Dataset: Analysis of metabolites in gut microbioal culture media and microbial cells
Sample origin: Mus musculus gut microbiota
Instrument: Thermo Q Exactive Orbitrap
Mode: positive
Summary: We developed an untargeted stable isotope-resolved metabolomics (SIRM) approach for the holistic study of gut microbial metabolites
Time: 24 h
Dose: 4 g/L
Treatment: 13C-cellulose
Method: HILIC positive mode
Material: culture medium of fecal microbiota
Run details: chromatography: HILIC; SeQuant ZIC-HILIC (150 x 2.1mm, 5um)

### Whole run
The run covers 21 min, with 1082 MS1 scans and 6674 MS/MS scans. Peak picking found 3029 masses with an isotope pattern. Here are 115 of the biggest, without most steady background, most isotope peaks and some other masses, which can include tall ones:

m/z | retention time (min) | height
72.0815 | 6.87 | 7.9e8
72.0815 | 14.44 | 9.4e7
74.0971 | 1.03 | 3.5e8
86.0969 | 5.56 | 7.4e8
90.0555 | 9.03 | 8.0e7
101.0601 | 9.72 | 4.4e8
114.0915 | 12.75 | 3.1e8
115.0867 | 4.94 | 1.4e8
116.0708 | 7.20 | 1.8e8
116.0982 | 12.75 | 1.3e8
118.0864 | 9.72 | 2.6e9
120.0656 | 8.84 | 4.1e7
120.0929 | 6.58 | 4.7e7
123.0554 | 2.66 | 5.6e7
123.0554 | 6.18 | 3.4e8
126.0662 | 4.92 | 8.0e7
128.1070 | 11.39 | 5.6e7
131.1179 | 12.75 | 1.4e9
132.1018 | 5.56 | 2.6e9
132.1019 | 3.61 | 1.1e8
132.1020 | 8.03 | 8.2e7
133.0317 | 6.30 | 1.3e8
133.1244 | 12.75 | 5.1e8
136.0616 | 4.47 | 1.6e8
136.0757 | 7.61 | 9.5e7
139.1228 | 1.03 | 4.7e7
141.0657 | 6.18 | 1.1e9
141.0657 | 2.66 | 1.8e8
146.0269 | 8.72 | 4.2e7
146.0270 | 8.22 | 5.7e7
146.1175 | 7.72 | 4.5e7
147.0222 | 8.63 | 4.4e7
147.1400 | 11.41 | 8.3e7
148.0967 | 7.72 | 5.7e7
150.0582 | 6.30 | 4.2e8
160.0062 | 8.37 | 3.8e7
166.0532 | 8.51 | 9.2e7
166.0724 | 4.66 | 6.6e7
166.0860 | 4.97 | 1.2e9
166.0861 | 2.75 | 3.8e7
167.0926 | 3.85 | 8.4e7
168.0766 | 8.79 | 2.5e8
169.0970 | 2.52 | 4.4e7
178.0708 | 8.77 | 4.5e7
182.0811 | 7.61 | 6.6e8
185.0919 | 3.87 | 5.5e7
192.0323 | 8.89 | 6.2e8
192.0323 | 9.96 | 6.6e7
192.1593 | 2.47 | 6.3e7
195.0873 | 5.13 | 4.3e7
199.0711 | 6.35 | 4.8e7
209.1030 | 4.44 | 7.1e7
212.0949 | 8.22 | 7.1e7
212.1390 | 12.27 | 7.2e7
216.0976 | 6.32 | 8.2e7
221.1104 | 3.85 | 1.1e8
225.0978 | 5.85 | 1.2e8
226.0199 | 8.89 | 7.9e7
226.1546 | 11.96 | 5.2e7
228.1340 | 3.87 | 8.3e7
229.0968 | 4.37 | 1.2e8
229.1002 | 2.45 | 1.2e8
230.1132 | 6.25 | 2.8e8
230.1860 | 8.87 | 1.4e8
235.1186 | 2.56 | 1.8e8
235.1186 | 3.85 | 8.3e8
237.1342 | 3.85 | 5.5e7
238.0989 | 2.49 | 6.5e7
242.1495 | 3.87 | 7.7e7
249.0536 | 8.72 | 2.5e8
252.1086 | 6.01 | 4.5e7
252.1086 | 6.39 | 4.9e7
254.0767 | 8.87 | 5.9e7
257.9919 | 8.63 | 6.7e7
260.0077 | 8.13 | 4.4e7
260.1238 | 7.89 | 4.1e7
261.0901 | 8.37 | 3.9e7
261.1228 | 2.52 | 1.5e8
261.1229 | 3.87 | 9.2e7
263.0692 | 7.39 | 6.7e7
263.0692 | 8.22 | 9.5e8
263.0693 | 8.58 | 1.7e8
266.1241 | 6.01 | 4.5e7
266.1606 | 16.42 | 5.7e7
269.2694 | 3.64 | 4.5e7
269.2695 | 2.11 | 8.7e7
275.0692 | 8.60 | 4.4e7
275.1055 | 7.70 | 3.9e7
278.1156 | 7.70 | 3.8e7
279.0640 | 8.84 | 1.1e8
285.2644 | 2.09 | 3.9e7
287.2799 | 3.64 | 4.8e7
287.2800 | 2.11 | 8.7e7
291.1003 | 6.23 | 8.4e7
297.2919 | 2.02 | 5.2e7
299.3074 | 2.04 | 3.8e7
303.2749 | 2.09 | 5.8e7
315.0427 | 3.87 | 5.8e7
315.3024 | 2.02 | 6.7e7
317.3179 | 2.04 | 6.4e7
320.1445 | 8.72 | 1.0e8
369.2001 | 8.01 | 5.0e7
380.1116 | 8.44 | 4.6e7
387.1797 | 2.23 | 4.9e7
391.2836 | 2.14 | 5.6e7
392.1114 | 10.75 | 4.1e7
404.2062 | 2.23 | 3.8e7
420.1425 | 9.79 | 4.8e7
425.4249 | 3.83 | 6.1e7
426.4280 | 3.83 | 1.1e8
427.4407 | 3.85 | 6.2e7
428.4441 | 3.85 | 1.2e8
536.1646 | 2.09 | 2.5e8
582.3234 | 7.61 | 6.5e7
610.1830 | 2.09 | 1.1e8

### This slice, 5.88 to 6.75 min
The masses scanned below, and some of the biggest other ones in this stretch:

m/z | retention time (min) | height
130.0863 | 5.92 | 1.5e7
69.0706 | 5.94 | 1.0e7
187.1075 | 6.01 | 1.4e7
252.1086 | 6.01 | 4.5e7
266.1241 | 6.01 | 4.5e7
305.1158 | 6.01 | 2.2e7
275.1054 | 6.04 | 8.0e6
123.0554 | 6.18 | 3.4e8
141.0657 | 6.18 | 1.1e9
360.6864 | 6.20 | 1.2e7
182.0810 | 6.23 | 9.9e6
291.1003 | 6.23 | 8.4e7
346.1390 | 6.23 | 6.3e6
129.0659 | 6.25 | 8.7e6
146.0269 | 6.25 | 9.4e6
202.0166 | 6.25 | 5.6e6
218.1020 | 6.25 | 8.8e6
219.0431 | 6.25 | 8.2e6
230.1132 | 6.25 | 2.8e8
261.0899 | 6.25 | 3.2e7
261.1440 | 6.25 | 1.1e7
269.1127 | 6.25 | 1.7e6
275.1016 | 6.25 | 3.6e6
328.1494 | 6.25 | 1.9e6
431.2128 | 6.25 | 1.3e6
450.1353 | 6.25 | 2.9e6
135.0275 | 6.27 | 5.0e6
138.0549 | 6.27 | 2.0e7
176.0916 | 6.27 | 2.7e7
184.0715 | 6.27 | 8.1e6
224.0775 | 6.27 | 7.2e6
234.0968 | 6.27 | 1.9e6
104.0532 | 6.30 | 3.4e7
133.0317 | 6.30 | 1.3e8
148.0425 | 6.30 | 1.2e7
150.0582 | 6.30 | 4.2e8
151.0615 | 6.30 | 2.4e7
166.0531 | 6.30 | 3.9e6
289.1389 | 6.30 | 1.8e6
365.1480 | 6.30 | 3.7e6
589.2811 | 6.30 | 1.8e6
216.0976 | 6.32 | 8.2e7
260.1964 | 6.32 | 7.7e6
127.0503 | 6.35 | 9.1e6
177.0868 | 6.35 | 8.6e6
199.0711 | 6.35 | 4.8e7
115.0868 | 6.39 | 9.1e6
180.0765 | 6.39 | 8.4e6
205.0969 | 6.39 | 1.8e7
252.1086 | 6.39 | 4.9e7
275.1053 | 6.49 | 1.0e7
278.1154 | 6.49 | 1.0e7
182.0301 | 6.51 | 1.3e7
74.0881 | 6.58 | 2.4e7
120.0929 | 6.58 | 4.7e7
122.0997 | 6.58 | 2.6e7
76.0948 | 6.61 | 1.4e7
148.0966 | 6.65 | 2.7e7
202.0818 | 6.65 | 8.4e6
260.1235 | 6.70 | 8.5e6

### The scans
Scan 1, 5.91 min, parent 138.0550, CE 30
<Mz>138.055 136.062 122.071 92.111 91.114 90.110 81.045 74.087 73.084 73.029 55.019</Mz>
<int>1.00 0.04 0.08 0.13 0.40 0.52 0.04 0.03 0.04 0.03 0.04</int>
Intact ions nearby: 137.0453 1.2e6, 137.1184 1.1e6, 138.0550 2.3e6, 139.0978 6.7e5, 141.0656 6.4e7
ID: Tentative composition C7H8NO2+.

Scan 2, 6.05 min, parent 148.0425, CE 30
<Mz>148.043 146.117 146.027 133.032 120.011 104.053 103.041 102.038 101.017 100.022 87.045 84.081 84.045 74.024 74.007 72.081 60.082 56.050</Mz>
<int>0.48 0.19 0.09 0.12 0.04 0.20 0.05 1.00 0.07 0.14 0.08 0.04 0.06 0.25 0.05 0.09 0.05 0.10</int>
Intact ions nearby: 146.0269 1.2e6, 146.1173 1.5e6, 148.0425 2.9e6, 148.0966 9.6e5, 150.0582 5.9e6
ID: Likely formula C5H9NO2S ([M+H]+, ion C5H10NO2S+).
Assigned peaks:
m/z 56.050 C3H6N+ (loss of C2H4O2S)
m/z 60.082 C3H10N+ (loss of C2O2S)
m/z 72.081 C4H10N+ (loss of CO2S)
m/z 74.007 C2H4NS+ (loss of C3H6O2)
m/z 74.024 C2H4NO2+ (loss of C3H6S)
m/z 84.045 C4H6NO+ (loss of CH4OS)
m/z 84.081 C5H10N+ (loss of O2S)
m/z 87.045 C4H7O2+ (loss of CH3NS)
m/z 100.022 C4H6NS+ (loss of CH4O2)
m/z 102.038 C4H8NS+ (loss of CH2O2)
m/z 104.053 C4H10NS+ (loss of CO2)
m/z 120.011 C3H6NO2S+ (loss of C2H4)
m/z 148.043 precursor

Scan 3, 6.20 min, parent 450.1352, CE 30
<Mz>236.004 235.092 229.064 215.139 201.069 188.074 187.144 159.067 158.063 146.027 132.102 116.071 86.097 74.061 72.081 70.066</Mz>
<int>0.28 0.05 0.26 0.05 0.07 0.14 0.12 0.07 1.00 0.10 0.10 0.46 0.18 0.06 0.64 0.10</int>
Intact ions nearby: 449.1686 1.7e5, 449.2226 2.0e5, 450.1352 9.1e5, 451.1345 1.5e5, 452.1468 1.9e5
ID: Small ions: 116.071 C5H10NO2+, 86.097 C5H12N+, 74.061 C3H8NO+, 72.081 C4H10N+, 70.066 C4H8N+. Commonly read as 86.097 (leucine or isoleucine immonium), though other structures fit. Tentative formulas, best first: C17H28N3O7S2+ 0.14.

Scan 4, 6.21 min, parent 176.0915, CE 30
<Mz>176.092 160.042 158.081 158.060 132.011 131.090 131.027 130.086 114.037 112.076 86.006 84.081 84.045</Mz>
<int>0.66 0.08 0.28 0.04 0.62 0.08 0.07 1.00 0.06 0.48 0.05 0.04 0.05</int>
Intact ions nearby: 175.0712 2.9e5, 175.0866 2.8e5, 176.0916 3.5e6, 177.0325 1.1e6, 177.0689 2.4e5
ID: Likely formula C7H13NO4 ([M+H]+, ion C7H14NO4+).
Assigned peaks:
m/z 84.045 C4H6NO+ (loss of C3H8O3)
m/z 84.081 C5H10N+ (loss of C2H4O4)
m/z 112.076 C6H10NO+ (loss of CH2O2 + H2O)
m/z 130.086 C6H12NO2+ (loss of CH2O2)
m/z 158.081 C7H12NO3+ (loss of H2O)
m/z 176.092 precursor
Structure candidates for C7H13NO4 [M+H]+, most likely first:
2-(ethylamino)pentanedioic acid, CCNC(CCC(=O)O)C(=O)O, p=0.17
other, p=0.83

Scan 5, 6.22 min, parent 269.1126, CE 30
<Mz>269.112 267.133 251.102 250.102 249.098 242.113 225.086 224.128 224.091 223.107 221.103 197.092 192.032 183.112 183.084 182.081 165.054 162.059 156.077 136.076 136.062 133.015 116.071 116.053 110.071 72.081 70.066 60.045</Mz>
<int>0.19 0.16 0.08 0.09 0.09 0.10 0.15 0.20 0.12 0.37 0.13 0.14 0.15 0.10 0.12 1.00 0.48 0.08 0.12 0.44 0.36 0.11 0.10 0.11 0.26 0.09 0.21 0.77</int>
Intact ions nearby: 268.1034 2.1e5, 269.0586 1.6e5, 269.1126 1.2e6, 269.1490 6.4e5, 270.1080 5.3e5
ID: Tentatively Ser-Tyr, NC(CO)C(=O)NC(Cc1ccc(O)cc1)C(=O)O or a related isomer (C12H16N2O5, [M+H]+).
Assigned peaks:
m/z 60.045 C2H6NO+
m/z 70.066 C4H8N+ (loss of C8H9NO5)
m/z 72.081 C4H10N+ (loss of C8H7NO5)
m/z 116.071 C5H10NO2+ (loss of C7H7NO3)
m/z 136.062 C4H10NO4+ (loss of C8H7NO)
m/z 136.076 C8H10NO+ (loss of C4H7NO4)
m/z 165.054 C9H9O3+ (loss of C3H8N2O2)
m/z 182.081 C9H12NO3+ (loss of C3H5NO2)
m/z 183.112 C9H15N2O2+ (loss of C3H2O3)
m/z 197.092 C9H13N2O3+ (loss of C3H4O2)
m/z 223.107 C11H15N2O3+ (loss of CH2O2)
m/z 224.091 C11H14NO4+ (loss of CH3NO)
m/z 225.086 C10H13N2O4+ (loss of C2H4O)
m/z 251.102 C12H15N2O4+ (loss of H2O)
m/z 269.112 precursor
Structure candidates for C12H16N2O5 [M+H]+, most likely first:
Ser-Tyr, NC(CO)C(=O)NC(Cc1ccc(O)cc1)C(=O)O, p=0.41
NC(CO)C(=O)NC(Cc1ccccc1O)C(=O)O (in silico), p=0.03
other, p=0.56

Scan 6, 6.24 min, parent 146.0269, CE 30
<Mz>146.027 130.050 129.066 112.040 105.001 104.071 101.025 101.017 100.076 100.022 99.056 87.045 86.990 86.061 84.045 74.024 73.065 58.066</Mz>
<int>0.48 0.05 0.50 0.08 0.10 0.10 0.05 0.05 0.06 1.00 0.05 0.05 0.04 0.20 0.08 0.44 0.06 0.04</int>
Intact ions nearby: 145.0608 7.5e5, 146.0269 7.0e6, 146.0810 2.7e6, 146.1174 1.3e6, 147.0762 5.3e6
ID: Likely formula C5H7NO2S ([M+H]+, ion C5H8NO2S+). Likely class: Carboxylic acids and derivatives.
Assigned peaks:
m/z 58.066 C3H8N+ (loss of C2O2S)
m/z 74.024 C2H4NO2+ (loss of C3H4S)
m/z 84.045 C4H6NO+ (loss of CH2OS)
m/z 86.061 C4H8NO+ (loss of COS)
m/z 86.990 C3H3OS+ (loss of C2H5NO)
m/z 87.045 C4H7O2+ (loss of CHNS)
m/z 100.022 C4H6NS+ (loss of CH2O2)
m/z 105.001 C3H5O2S+ (loss of C2H3N)
m/z 112.040 C5H6NO2+ (loss of H2S)
m/z 146.027 precursor
Structure candidates for C5H7NO2S [M+H]+, most likely first:
2-methylidene-1,3-thiazolidine-4-carboxylic acid, C=C1NC(C(=O)O)CS1, p=0.10
other, p=0.90

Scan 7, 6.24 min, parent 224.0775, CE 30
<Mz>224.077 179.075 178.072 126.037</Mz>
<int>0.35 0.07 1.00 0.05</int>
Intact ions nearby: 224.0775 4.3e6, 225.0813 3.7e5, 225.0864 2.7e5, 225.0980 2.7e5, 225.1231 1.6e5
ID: Tentative composition C8H10N5O3+. This spectrum alone may not be enough to confirm it.
Assigned peaks:
m/z 178.072 C7H8N5O+ (loss of CH2O2)
Structure candidates for C8H9N5O3 [M+H]+, most likely first:
2-[(6-oxo-1,7-dihydropurin-2-yl)amino]propanoic acid, CC(Nc1nc2nc[nH]c2c(=O)[nH]1)C(=O)O, p=0.19
other, p=0.81

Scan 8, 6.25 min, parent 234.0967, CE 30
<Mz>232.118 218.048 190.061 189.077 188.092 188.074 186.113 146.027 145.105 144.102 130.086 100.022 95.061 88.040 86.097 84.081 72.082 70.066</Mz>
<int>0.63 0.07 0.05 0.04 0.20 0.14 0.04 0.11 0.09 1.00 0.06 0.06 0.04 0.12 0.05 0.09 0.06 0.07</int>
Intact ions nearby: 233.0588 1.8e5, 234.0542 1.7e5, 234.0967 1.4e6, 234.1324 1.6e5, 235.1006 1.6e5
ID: Likely formula C9H15NO6 ([M+H]+, ion C9H16NO6+).
Assigned peaks:
m/z 70.066 C4H8N+ (loss of C5H8O6)
m/z 72.082 C4H10N+ (loss of C5H6O6)
m/z 84.081 C5H10N+ (loss of C4H6O6)
m/z 86.097 C5H12N+ (loss of C4H4O6)
m/z 88.040 C3H6NO2+ (loss of C6H10O4)
m/z 130.086 C6H12NO2+ (loss of C3H4O4)
m/z 144.102 C7H14NO2+ (loss of C2H2O4)
m/z 188.092 C8H14NO4+ (loss of CH2O2)

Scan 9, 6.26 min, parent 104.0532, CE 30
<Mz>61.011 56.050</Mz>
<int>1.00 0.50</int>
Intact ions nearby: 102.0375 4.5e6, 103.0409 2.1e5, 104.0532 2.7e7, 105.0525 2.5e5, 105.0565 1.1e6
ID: Composition C4H10NS+; not identified further. Possibly formed in the source.
Assigned peaks:
m/z 56.050 C3H6N+ (loss of CH4S)
m/z 61.011 C2H5S+ (loss of C2H5N)

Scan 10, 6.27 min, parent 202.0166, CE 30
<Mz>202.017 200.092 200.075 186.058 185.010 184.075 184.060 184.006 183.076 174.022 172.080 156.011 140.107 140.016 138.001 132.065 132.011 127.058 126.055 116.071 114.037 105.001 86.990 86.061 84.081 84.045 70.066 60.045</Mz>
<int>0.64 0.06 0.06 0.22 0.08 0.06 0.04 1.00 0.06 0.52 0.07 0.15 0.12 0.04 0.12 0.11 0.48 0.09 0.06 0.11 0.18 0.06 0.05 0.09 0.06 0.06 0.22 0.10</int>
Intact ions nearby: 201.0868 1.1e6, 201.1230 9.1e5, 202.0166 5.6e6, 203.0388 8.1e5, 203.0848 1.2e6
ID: Composition C7H8NO4S+; not identified further.
Assigned peaks:
m/z 70.066 C4H8N+ (loss of C3O4S)
m/z 84.045 C4H6NO+ (loss of C3H2O3S)
m/z 86.061 C4H8NO+ (loss of C3O3S)
m/z 86.990 C3H3OS+ (loss of C4H5NO3)
m/z 105.001 C3H5O2S+ (loss of C4H3NO2)
m/z 114.037 C5H8NS+ (loss of C2O4)
m/z 126.055 C6H8NO2+ (loss of CO2S)
m/z 132.011 C4H6NO2S+ (loss of C3H2O2)
m/z 138.001 C6H4NOS+ (loss of CH2O2 + H2O)
m/z 140.016 C6H6NOS+ (loss of CH2O3)
m/z 156.011 C6H6NO2S+ (loss of CH2O2)
m/z 174.022 C6H8NO3S+ (loss of CO)
m/z 184.006 C7H6NO3S+ (loss of H2O)
m/z 202.017 precursor

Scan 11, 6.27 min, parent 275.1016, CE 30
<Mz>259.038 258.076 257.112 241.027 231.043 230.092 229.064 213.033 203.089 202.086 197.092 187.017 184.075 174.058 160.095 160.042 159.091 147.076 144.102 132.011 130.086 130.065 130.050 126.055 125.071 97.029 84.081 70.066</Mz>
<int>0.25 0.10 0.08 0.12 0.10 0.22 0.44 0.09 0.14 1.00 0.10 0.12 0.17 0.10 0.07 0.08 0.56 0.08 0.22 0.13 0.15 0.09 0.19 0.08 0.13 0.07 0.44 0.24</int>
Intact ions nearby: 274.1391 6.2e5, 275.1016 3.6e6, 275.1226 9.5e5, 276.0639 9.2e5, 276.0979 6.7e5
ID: Tentative formulas, best first: C14H15N2O4+ 0.81. The first would be C14H14N2O4 as [M+H]+. If C14H15N2O4+: assigned product ions: 258.076 C14H12NO4+, 202.086 C12H12NO2+, 184.075 C12H10NO+, 159.091 C10H11N2+, 130.065 C9H8N+, 130.050 C5H8NO3+, 126.055 C6H8NO2+, 125.071 C6H9N2O+, 97.029 C5H5O2+, 84.081 C5H10N+, 70.066 C4H8N+.

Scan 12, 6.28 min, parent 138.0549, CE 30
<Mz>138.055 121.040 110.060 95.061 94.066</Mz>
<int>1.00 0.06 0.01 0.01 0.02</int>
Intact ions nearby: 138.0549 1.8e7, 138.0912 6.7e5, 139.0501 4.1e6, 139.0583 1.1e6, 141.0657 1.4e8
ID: Composition C7H8NO2+; not identified further.

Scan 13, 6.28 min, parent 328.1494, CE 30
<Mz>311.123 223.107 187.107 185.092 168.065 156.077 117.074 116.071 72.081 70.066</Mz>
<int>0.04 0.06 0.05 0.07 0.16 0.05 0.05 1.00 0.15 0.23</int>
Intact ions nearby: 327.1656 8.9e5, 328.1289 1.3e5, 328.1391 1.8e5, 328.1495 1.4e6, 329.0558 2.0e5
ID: Tentative formulas, best first: C14H22N3O6+ 0.89. The first would be C14H21N3O6 as [M+H]+. If C14H22N3O6+: assigned ions: 311.123 C14H19N2O6+, 223.107 C11H15N2O3+, 187.107 C8H15N2O3+, 185.092 C8H13N2O3+, 168.065 C8H10NO3+, 156.077 C6H10N3O2+, 116.071 C5H10NO2+, 72.081 C4H10N+, 70.066 C4H8N+.

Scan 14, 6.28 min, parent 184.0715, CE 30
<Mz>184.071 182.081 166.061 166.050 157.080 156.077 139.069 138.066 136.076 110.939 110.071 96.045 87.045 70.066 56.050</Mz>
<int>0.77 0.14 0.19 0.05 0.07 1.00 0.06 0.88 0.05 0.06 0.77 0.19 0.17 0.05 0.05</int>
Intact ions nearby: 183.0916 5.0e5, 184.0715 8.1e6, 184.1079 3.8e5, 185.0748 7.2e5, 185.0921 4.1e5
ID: Composition C7H10N3O3+; not identified further. Likely class: Carboxylic acids and derivatives.
Assigned peaks:
m/z 56.050 C3H6N+ (loss of C4H4N2O3)
m/z 70.066 C4H8N+ (loss of C3H2N2O3)
m/z 87.045 C4H7O2+ (loss of C3H3N3O)
m/z 96.045 C5H6NO+ (loss of C2H4N2O2)
m/z 110.071 C5H8N3+ (loss of C2H2O3)
m/z 138.066 C6H8N3O+ (loss of CH2O2)
m/z 156.077 C6H10N3O2+ (loss of CO)
m/z 166.061 C7H8N3O2+ (loss of H2O)
m/z 184.071 precursor

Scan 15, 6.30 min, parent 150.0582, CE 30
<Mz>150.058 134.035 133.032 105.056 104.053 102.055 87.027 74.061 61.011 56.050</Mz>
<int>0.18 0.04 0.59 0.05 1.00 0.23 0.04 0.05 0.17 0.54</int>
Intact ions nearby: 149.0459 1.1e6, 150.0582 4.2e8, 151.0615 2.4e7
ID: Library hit: Methionine; C5H11NO2S; [M+H]+; C(N)(CCSC)C(=O)O.
Assigned peaks:
m/z 56.050 C3H6N+ (loss of C2H6O2S)
m/z 61.011 C2H5S+ (loss of C3H7NO2)
m/z 74.061 C3H8NO+ (loss of C2H4OS)
m/z 87.027 C4H7S+ (loss of CH5NO2)
m/z 102.055 C4H8NO2+ (loss of CH4S)
m/z 104.053 C4H10NS+ (loss of CH2O2)
m/z 133.032 C5H9O2S+ (loss of NH3)
m/z 150.058 precursor

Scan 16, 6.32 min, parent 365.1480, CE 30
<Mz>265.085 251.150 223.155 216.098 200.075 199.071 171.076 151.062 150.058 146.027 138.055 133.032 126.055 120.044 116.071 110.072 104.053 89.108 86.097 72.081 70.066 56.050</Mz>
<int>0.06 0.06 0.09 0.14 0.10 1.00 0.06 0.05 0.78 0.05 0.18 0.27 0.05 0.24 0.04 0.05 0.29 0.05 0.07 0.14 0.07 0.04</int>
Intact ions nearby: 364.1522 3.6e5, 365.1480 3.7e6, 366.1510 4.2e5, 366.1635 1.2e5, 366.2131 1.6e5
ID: Small ions: 171.076 C7H11N2O3+, 89.108 C4H13N2+, 86.097 C5H12N+, 72.081 C4H10N+, 70.066 C4H8N+.

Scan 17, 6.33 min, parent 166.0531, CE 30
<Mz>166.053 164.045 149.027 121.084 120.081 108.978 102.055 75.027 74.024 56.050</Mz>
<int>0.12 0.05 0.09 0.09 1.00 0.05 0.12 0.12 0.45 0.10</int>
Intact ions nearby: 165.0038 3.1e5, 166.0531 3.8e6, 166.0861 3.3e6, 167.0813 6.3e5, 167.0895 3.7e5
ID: Composition C5H12NO3S+; not identified further.

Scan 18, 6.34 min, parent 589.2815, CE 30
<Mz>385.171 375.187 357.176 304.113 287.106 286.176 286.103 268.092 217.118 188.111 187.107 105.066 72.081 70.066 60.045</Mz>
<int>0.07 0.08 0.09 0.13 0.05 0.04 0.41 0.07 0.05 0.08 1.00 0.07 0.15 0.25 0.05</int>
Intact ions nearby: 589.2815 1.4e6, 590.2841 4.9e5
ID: Likely formula C24H40N6O11 ([M+H]+, ion C24H41N6O11+).
Assigned peaks:
m/z 60.045 C2H6NO+
m/z 70.066 C4H8N+
m/z 72.081 C4H10N+
m/z 105.066 C3H9N2O2+
m/z 187.107 C8H15N2O3+
m/z 217.118 C9H17N2O4+
m/z 268.092 C11H14N3O5+
m/z 286.103 C11H16N3O6+

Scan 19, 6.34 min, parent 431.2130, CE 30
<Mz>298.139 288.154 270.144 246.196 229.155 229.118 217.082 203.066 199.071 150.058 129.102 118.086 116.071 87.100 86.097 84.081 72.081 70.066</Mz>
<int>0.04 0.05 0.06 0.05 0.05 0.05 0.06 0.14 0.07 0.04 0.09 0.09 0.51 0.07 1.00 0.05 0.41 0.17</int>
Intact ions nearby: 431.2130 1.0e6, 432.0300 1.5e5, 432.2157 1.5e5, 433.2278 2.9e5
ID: Likely formula C18H30N4O8 ([M+H]+, ion C18H31N4O8+).
Assigned peaks:
m/z 70.066 C4H8N+
m/z 72.081 C4H10N+
m/z 84.081 C5H10N+
m/z 86.097 C5H12N+
m/z 116.071 C5H10NO2+
m/z 118.086 C5H12NO2+
m/z 129.102 C6H13N2O+
m/z 199.071 C8H11N2O4+
m/z 203.066 C7H11N2O5+
m/z 217.082 C8H13N2O5+
m/z 229.118 C10H17N2O4+
m/z 229.155 C11H21N2O3+
m/z 246.196 C15H24N3+ (loss of C3H7NO8)
m/z 270.144 C12H20N3O4+ (loss of C6H11NO4)
m/z 288.154 C12H22N3O5+ (loss of C6H9NO3)
m/z 298.139 C13H20N3O5+ (loss of C5H11NO3)
Structure candidates for C18H30N4O8 [M+H]+, most likely first:
CC(C)CC(NC(=O)C(CC(=O)O)NC(=O)C(N)CO)C(=O)N1CCCC1C(=O)O (in silico), p=0.09
CCC(C)C(NC(=O)C(CC(=O)O)NC(=O)C(N)CO)C(=O)N1CCCC1C(=O)O (in silico), p=0.03
other, p=0.88

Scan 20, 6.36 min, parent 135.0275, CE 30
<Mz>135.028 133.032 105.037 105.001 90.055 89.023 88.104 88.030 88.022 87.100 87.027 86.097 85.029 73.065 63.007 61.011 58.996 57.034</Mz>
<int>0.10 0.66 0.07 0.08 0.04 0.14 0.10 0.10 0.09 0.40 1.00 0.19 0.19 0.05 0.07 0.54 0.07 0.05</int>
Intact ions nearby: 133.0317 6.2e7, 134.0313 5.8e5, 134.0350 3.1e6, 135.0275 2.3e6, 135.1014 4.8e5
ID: Losses from the precursor: CH2O2 to 89.023. Small ions: 89.023 C3H5O3+, 85.029 C4H5O2+.

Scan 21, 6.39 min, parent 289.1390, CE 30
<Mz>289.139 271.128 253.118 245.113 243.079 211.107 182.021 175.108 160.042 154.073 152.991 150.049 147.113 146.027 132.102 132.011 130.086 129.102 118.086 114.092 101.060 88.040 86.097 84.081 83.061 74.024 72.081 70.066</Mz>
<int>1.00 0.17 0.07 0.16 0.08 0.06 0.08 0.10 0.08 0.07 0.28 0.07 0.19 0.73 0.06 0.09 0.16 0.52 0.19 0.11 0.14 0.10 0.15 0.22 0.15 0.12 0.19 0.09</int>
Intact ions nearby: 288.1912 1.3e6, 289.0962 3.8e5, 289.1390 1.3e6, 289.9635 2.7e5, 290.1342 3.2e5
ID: Tentative composition C12H21N2O6+. This spectrum alone may not be enough to confirm it.
Assigned peaks:
m/z 70.066 C4H8N+
m/z 72.081 C4H10N+
m/z 74.024 C2H4NO2+
m/z 83.061 C4H7N2+
m/z 84.081 C5H10N+
m/z 86.097 C5H12N+
m/z 88.040 C3H6NO2+
m/z 101.060 C5H9O2+ (loss of C7H12N2O4)
m/z 114.092 C6H12NO+ (loss of C6H9NO5)
m/z 118.086 C5H12NO2+ (loss of C7H9NO4)
m/z 129.102 C6H13N2O+ (loss of C6H8O5)
m/z 130.086 C6H12NO2+ (loss of C6H9NO4)
m/z 132.102 C6H14NO2+ (loss of C6H7NO4)
m/z 147.113 C6H15N2O2+ (loss of C6H6O4)
m/z 175.108 C7H15N2O3+ (loss of C5H6O3)
m/z 211.107 C10H15N2O3+ (loss of C2H6O3)
m/z 245.113 C10H17N2O5+ (loss of C2H4O)
m/z 253.118 C12H17N2O4+ (loss of 2 H2O)
m/z 271.128 C12H19N2O5+ (loss of H2O)
m/z 289.139 precursor

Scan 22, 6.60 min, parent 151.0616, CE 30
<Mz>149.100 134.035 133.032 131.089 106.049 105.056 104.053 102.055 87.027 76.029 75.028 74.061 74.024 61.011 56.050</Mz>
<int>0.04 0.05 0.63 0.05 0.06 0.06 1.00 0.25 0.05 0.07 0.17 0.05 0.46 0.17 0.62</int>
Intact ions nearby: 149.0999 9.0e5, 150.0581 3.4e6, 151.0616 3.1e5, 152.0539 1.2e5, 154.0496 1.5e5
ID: Tentative composition C6H7N4O+. Some main peaks are unassigned, so the spectrum may be mixed.

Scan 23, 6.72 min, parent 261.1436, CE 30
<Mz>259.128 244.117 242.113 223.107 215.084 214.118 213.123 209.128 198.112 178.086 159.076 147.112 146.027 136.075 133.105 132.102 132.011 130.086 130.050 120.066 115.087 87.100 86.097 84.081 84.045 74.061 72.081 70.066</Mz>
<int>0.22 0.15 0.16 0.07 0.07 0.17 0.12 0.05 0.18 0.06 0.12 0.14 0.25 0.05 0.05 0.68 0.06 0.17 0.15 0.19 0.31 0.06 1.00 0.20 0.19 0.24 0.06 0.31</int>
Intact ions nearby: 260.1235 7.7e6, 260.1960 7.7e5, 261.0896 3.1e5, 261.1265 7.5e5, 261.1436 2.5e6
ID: Tentatively gamma-Glutamylleucine, CC(C)CC(NC(=O)CCC(N)C(=O)O)C(=O)O or a related isomer (C11H20N2O5, [M+H]+). Likely class: Carboxylic acids and derivatives.
Assigned peaks:
m/z 70.066 C4H8N+ (loss of C7H13NO5)
m/z 72.081 C4H10N+ (loss of C7H11NO5)
m/z 74.061 C3H8NO+ (loss of C8H13NO4)
m/z 84.045 C4H6NO+ (loss of C7H15NO4)
m/z 84.081 C5H10N+ (loss of C6H11NO5)
m/z 86.097 C5H12N+ (loss of C6H9NO5)
m/z 115.087 C5H11N2O+ (loss of C6H10O4)
m/z 120.066 C4H10NO3+ (loss of C7H11NO2)
m/z 130.050 C5H8NO3+ (loss of C6H13NO2)
m/z 130.086 C6H12NO2+ (loss of C5H9NO3)
m/z 132.102 C6H14NO2+ (loss of C5H7NO3)
m/z 136.075 C8H10NO+
m/z 147.112 C6H15N2O2+ (loss of C5H6O3)
m/z 159.076 C6H11N2O3+ (loss of C5H10O2)
m/z 178.086 C10H12NO2+
m/z 198.112 C10H16NO3+ (loss of CH5NO2)
m/z 213.123 C10H17N2O3+ (loss of CH4O2)
m/z 244.117 C11H18NO5+ (loss of NH3)
Structure candidates for C11H20N2O5 [M+H]+, most likely first:
gamma-Glutamylleucine, CC(C)CC(NC(=O)CCC(N)C(=O)O)C(=O)O, p=0.09
gamma-Glu-Ile, CCC(C)C(NC(=O)CCC(N)C(=O)O)C(=O)O, p=0.08
other, p=0.83

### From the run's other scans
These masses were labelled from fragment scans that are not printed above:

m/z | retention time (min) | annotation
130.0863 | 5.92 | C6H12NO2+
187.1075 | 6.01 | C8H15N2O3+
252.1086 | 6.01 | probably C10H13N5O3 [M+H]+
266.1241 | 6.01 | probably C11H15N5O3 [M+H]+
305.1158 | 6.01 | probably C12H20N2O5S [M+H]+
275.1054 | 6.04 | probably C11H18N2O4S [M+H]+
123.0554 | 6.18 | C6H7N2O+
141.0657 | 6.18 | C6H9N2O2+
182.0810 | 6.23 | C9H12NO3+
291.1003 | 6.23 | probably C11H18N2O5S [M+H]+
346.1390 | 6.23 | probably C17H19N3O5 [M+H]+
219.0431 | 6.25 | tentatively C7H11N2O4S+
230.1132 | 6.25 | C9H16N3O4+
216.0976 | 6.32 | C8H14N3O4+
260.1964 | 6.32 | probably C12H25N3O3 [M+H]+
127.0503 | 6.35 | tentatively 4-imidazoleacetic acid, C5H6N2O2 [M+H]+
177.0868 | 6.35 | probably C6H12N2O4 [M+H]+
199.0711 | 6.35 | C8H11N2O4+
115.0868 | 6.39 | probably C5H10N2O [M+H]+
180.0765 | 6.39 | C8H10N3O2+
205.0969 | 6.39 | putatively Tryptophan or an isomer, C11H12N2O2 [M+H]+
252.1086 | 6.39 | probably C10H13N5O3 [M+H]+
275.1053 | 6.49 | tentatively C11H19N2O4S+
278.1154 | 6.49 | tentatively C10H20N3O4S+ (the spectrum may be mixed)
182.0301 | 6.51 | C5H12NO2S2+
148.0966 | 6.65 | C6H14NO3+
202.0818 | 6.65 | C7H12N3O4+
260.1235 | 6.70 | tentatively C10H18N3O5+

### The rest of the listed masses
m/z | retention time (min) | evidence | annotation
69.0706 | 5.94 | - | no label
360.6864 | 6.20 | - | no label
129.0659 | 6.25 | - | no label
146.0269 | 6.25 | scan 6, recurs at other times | probably C5H7NO2S [M+H]+ (perhaps background, or a peak's tail)
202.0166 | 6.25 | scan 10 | C7H8NO4S+
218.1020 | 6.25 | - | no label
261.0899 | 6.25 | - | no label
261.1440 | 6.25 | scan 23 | tentatively gamma-Glutamylleucine or an isomer, C11H20N2O5 [M+H]+
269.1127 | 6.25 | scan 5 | tentatively Ser-Tyr or an isomer, C12H16N2O5 [M+H]+
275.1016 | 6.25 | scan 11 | no label
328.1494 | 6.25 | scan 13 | no label
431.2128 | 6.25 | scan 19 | probably C18H30N4O8 [M+H]+
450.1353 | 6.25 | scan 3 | no label
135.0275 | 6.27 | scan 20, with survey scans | probably an isotope peak of 133.0317
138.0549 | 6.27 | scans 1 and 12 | tentatively C7H8NO2+
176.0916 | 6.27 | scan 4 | probably C7H13NO4 [M+H]+
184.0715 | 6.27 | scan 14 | C7H10N3O3+
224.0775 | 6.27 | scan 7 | tentatively C8H10N5O3+
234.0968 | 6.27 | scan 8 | probably C9H15NO6 [M+H]+
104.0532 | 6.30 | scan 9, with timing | C4H10NS+, probably an in-source fragment of the molecule that gives 150.0582 (putatively Methionine)
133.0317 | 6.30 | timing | probably [M+H-NH3]+ of the molecule that gives 150.0582 (putatively Methionine)
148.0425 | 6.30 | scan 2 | probably C5H9NO2S [M+H]+
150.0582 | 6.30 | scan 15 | putatively Methionine, C5H11NO2S [M+H]+
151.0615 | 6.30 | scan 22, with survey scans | probably an isotope peak of 150.0582, and not the ion that its scan alone suggests
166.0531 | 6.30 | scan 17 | probably C5H12NO3S+
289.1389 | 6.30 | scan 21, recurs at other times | tentatively C12H21N2O6+ (perhaps background, or a peak's tail)
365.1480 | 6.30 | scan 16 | no label
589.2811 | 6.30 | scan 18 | probably C24H40N6O11 [M+H]+
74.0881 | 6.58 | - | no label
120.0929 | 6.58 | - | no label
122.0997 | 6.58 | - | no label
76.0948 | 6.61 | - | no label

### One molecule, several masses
- At 6.30 min, 3 masses probably come from one molecule, putatively Methionine (C5H11NO2S): 150.0582 [M+H]+, 133.0317 [M+H-NH3]+ and 104.0532 fragment.